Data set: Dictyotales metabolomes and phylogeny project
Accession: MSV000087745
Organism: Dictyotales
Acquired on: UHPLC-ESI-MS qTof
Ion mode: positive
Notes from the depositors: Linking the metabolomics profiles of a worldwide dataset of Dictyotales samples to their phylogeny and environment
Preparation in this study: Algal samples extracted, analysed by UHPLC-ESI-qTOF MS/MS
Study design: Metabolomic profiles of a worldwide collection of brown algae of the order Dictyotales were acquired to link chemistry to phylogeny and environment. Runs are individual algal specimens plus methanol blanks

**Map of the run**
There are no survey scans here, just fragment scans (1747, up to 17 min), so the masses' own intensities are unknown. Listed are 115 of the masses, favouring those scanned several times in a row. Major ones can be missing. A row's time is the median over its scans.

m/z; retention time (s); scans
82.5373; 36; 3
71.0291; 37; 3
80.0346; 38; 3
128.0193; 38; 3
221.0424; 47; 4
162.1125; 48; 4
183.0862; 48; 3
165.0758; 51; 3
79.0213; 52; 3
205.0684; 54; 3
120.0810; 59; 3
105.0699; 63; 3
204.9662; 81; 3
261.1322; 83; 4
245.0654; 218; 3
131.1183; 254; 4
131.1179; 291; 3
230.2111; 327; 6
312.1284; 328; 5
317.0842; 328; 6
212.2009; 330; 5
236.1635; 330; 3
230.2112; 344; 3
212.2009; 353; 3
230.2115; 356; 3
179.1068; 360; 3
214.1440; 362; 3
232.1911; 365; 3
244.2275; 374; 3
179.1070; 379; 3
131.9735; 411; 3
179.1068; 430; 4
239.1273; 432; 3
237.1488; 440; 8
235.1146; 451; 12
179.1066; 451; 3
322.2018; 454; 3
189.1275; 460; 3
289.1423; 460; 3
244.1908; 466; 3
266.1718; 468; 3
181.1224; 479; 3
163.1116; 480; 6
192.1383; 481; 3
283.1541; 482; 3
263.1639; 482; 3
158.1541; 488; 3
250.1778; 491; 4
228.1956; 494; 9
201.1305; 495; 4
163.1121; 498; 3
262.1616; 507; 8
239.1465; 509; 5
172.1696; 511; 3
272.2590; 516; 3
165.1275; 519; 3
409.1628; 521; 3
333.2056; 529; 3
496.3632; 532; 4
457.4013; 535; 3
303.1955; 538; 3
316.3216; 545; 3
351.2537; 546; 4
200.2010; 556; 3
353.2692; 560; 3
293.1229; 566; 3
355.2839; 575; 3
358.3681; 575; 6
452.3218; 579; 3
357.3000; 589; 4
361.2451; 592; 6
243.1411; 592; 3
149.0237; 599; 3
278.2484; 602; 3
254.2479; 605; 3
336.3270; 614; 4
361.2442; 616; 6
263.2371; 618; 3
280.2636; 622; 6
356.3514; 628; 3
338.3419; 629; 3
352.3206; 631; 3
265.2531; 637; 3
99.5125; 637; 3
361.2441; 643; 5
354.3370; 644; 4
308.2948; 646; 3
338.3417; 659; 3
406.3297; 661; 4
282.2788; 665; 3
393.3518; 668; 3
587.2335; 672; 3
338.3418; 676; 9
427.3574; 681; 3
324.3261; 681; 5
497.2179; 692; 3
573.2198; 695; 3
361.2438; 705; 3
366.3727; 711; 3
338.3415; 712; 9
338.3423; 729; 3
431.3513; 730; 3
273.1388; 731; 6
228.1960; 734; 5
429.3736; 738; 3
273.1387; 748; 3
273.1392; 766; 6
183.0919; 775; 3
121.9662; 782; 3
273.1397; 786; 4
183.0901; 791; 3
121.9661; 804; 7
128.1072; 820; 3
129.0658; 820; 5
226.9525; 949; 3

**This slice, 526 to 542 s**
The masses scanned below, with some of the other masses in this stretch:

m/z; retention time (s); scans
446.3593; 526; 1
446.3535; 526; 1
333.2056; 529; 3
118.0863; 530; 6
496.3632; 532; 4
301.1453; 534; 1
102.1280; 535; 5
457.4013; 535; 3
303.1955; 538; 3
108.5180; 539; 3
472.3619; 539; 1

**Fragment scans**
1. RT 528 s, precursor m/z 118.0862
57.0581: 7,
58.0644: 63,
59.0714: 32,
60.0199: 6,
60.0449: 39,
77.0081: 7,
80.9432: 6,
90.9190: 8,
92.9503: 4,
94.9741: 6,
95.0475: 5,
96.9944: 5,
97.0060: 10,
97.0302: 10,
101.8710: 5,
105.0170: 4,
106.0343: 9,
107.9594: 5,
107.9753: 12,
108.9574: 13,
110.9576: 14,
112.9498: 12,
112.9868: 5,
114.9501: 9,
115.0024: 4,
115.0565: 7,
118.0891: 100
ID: Precursor loses C2H4O2 to 58.0644. By mass alone: 60.0449 C2H6NO+, 58.0644 C3H8N+. Formula: undetermined. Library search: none.

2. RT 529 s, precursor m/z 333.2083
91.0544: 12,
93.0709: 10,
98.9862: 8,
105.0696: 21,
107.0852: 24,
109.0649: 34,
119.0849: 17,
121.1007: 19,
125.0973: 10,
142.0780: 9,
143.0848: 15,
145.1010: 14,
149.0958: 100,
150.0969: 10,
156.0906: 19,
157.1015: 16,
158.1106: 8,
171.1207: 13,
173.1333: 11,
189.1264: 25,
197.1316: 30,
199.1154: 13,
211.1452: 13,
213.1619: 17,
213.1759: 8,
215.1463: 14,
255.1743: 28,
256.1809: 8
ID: By mass alone: 157.1015 C12H13+, 121.1007 C9H13+, 119.0849 C9H11+, 107.0852 C8H11+, 105.0696 C8H9+. Candidate ion formulas, none certain: C17H33O4S+ 0.14. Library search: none.

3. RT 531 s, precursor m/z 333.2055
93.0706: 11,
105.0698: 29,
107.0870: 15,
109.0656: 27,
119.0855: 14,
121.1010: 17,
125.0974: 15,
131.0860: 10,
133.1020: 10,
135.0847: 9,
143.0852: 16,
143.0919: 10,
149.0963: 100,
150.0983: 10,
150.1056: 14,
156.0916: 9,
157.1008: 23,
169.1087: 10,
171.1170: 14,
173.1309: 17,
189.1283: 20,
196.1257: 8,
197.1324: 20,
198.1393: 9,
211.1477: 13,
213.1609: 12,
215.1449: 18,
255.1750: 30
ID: Ion formula C20H29O4+; adduct and structure open. Estimated probability 1.00.

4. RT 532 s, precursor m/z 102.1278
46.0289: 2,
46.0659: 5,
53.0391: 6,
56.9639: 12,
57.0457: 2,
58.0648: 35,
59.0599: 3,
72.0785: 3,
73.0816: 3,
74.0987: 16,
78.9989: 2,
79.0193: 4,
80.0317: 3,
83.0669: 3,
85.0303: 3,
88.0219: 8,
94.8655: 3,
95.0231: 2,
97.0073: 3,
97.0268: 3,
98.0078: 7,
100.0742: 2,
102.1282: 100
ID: Precursor loses C4H8 to 46.0659. Fragments: 58.0648 C3H8N+, 46.0659 C2H8N+. Tentatively Triethylamine, CCN(CC)CC (C6H15N, [M+H]+).

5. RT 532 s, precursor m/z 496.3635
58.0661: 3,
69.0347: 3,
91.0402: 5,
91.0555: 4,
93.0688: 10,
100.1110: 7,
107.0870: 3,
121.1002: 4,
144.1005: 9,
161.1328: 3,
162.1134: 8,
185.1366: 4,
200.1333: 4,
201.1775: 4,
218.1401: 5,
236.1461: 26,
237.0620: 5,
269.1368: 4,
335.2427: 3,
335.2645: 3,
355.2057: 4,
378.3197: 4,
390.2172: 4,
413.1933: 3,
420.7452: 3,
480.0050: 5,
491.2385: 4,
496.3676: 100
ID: By mass alone: 162.1134 C7H16NO3+, 161.1328 C12H17+. Formula: undetermined. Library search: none.

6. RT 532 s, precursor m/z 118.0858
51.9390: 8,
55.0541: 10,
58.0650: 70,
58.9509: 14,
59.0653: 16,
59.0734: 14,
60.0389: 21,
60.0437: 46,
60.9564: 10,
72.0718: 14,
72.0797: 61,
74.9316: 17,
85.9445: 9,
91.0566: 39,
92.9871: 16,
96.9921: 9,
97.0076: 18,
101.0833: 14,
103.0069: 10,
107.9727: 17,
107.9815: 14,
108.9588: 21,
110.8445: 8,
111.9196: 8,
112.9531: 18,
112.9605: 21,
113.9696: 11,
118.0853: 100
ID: Precursor loses CH2O2 to 72.0797, C2H4O2 to 58.0650. Ion formula C5H12NO2+; adduct and structure open.

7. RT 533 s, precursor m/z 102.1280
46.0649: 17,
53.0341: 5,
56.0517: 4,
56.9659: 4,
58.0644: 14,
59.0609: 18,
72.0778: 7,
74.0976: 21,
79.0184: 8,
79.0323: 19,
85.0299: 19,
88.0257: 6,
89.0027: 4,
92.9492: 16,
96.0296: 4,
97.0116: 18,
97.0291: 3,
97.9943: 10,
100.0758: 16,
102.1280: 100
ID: Precursor loses C2H4 to 74.0976, C4H8 to 46.0649. Ion formula C6H16N+; adduct and structure open. A better scan would help confirm this.

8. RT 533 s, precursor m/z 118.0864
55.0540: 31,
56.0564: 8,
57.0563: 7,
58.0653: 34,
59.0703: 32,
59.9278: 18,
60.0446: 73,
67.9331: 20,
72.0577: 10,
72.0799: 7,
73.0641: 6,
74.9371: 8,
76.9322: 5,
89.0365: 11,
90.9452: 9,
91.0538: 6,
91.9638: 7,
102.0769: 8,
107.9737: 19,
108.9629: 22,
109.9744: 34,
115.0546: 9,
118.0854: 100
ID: Precursor loses C2H4O2 to 58.0653. Peaks explained: 60.0446 C2H6NO+, 58.0653 C3H8N+, 55.0540 C4H7+. Tentative composition C5H12NO2+.

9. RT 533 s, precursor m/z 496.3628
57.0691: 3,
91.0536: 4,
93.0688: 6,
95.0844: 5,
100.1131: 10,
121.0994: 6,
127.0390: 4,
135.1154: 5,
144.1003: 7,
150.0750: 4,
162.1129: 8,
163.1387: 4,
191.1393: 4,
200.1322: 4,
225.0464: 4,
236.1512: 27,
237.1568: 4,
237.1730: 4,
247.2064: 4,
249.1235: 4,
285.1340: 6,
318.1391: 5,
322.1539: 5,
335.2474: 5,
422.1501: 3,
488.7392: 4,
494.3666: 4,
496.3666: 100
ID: Peaks explained: 285.1340 C14H21O6+, 162.1129 C7H16NO3+, 100.1131 C6H14N+. Tentative composition C28H50NO6+.

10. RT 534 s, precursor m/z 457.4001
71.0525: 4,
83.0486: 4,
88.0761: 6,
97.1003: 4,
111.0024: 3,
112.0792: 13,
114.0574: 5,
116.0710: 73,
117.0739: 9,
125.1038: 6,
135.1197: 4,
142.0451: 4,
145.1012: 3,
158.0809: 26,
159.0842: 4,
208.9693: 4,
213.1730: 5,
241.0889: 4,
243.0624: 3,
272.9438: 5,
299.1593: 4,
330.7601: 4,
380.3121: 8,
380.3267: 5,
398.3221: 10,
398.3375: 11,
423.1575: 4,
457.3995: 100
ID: By mass alone: 116.0710 C5H10NO2+, 88.0761 C4H10NO+. Candidate ion formulas, none certain: C26H53N2O4+ 0.10. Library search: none.

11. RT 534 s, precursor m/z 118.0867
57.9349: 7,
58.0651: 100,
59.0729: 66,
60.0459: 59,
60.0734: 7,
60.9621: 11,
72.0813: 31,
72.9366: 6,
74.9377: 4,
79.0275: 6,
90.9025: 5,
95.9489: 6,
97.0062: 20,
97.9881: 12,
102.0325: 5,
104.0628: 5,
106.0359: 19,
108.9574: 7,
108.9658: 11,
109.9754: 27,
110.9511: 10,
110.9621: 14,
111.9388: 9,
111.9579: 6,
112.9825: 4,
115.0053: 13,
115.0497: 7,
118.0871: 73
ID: Precursor loses CH2O2 to 72.0813, C2H4O2 to 58.0651. Ion formula C5H12NO2+; adduct and structure open. A better scan would help confirm this. Estimated probability 0.96.

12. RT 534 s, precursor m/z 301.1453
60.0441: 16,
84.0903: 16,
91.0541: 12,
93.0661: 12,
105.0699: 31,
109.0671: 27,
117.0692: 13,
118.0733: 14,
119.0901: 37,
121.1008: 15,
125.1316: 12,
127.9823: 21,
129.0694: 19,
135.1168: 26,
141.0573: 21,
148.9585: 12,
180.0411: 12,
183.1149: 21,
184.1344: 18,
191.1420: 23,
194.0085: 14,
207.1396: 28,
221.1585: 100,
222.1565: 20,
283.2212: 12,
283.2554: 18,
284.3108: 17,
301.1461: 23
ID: By mass alone: 135.1168 C10H15+, 129.0694 C10H9+, 121.1008 C9H13+, 105.0699 C8H9+, 60.0441 C2H6NO+. Formula: undetermined. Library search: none.

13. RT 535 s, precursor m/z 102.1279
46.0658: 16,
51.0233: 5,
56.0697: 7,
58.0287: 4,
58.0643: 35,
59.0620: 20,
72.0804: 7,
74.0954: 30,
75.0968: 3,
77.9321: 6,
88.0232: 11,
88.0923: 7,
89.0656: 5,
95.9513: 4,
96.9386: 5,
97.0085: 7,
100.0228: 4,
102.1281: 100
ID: Precursor loses C4H8 to 46.0658. Ion formula C6H16N+; adduct and structure open. A better scan would help confirm this.

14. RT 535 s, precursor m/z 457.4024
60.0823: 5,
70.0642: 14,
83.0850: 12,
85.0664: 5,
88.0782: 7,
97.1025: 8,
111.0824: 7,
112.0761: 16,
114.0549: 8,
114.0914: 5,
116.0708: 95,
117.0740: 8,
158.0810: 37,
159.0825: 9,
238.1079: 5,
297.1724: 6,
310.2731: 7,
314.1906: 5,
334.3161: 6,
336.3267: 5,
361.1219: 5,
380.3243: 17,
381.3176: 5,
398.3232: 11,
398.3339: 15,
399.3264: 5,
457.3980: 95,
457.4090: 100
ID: By mass alone: 116.0708 C5H10NO2+, 114.0549 C5H8NO2+, 112.0761 C6H10NO+, 83.0850 C6H11+. Formula: undetermined. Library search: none.

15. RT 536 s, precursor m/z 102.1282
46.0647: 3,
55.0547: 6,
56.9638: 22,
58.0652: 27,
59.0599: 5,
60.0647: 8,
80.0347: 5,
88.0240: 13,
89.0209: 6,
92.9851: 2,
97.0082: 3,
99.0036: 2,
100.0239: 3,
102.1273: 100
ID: Precursor loses C4H8 to 46.0647. Ion formula C6H16N+; adduct and structure open. A better scan would help confirm this.

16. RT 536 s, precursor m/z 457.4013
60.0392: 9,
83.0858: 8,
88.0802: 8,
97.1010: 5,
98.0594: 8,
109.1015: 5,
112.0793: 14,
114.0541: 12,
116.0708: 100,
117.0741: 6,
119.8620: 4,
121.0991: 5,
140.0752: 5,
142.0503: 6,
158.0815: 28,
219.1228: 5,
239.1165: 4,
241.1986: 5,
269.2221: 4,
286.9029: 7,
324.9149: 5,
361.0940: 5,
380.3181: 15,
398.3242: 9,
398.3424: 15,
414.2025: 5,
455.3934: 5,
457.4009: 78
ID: By mass alone: 158.0815 C7H12NO3+, 142.0503 C6H8NO3+, 116.0708 C5H10NO2+, 83.0858 C6H11+. Formula: undetermined. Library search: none.

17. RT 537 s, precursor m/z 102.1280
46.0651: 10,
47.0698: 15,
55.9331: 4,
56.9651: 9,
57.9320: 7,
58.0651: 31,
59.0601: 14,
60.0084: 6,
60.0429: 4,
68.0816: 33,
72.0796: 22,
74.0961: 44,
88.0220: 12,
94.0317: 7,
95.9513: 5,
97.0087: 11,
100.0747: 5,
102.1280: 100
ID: Precursor loses C2H4 to 74.0961, C4H8 to 46.0651. Ion formula C6H16N+; adduct and structure open. A better scan would help confirm this.

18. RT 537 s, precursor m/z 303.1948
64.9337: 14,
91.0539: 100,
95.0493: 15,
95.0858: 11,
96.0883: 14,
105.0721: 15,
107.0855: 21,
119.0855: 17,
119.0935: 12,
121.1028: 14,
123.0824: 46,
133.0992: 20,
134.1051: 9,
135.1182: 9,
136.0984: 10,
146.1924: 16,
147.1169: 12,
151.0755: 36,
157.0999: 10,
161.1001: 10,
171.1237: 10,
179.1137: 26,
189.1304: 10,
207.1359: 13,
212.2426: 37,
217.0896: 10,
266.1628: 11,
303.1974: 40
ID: Tentatively Allethrin, C=CCC1=C(C)C(OC(=O)C2C(C=C(C)C)C2(C)C)CC1=O (C19H26O3, [M+H]+).

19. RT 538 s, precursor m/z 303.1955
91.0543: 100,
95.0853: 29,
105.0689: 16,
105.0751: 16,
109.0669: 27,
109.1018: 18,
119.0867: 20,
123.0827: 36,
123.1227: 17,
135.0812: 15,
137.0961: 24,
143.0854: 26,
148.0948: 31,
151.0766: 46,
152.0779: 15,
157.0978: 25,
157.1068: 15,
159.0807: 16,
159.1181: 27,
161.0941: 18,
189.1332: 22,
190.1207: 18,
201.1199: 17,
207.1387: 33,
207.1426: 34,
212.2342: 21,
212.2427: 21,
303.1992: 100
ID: By mass alone: 143.0854 C11H11+, 135.0812 C9H11O+, 109.1018 C8H13+, 95.0853 C7H11+, 91.0543 C7H7+. Formula: undetermined. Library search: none.

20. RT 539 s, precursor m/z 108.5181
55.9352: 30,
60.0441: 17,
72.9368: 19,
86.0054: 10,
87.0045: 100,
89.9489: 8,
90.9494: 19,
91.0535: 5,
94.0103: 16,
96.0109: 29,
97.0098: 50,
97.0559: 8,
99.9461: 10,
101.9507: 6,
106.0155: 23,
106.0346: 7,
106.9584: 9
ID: Formula: undetermined. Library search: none.

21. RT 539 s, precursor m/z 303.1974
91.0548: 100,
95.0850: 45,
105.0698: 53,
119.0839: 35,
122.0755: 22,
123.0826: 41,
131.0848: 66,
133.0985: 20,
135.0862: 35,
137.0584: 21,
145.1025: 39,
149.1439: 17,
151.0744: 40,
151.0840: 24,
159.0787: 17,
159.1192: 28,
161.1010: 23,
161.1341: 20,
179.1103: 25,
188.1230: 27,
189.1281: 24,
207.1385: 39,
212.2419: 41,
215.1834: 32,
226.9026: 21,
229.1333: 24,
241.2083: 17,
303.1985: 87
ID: By mass alone: 95.0850 C7H11+, 91.0548 C7H7+. Formula: undetermined. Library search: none.

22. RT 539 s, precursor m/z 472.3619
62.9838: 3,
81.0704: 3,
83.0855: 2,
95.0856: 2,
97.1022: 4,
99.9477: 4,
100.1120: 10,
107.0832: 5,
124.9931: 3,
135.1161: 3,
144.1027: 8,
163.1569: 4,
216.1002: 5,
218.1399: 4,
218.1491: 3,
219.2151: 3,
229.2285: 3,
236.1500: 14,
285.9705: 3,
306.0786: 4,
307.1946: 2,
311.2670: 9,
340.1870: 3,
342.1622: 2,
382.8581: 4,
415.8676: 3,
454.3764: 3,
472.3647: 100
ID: Assigned ions: 236.1500 C10H22NO5+, 144.1027 C7H14NO2+, 100.1120 C6H14N+. lyso-DGTS or lyso-DGTA betaine lipid; LDGTS 16:1; C26H49NO6; [M+H]+.

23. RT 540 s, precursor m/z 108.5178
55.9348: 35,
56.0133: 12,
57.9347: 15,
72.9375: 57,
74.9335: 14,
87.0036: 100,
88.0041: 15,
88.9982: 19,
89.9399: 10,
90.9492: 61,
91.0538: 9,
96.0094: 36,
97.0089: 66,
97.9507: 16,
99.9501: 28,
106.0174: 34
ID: Formula: undetermined. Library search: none.

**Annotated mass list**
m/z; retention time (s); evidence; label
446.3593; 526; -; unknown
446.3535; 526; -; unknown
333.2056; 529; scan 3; C20H29O4+
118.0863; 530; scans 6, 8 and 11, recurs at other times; probably C5H12NO2+ (perhaps background, or a peak's tail)
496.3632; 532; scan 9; tentatively C28H50NO6+
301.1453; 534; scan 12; unknown
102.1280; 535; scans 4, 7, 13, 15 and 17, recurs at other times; tentatively Triethylamine, C6H15N [M+H]+, usually a lab contaminant (perhaps background, or a peak's tail)
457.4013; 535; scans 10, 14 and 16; unknown
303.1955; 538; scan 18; tentatively Allethrin, C19H26O3 [M+H]+
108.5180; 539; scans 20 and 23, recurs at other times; unknown (perhaps background, or a peak's tail)
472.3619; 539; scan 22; LDGTS 16:1, C26H49NO6 [M+H]+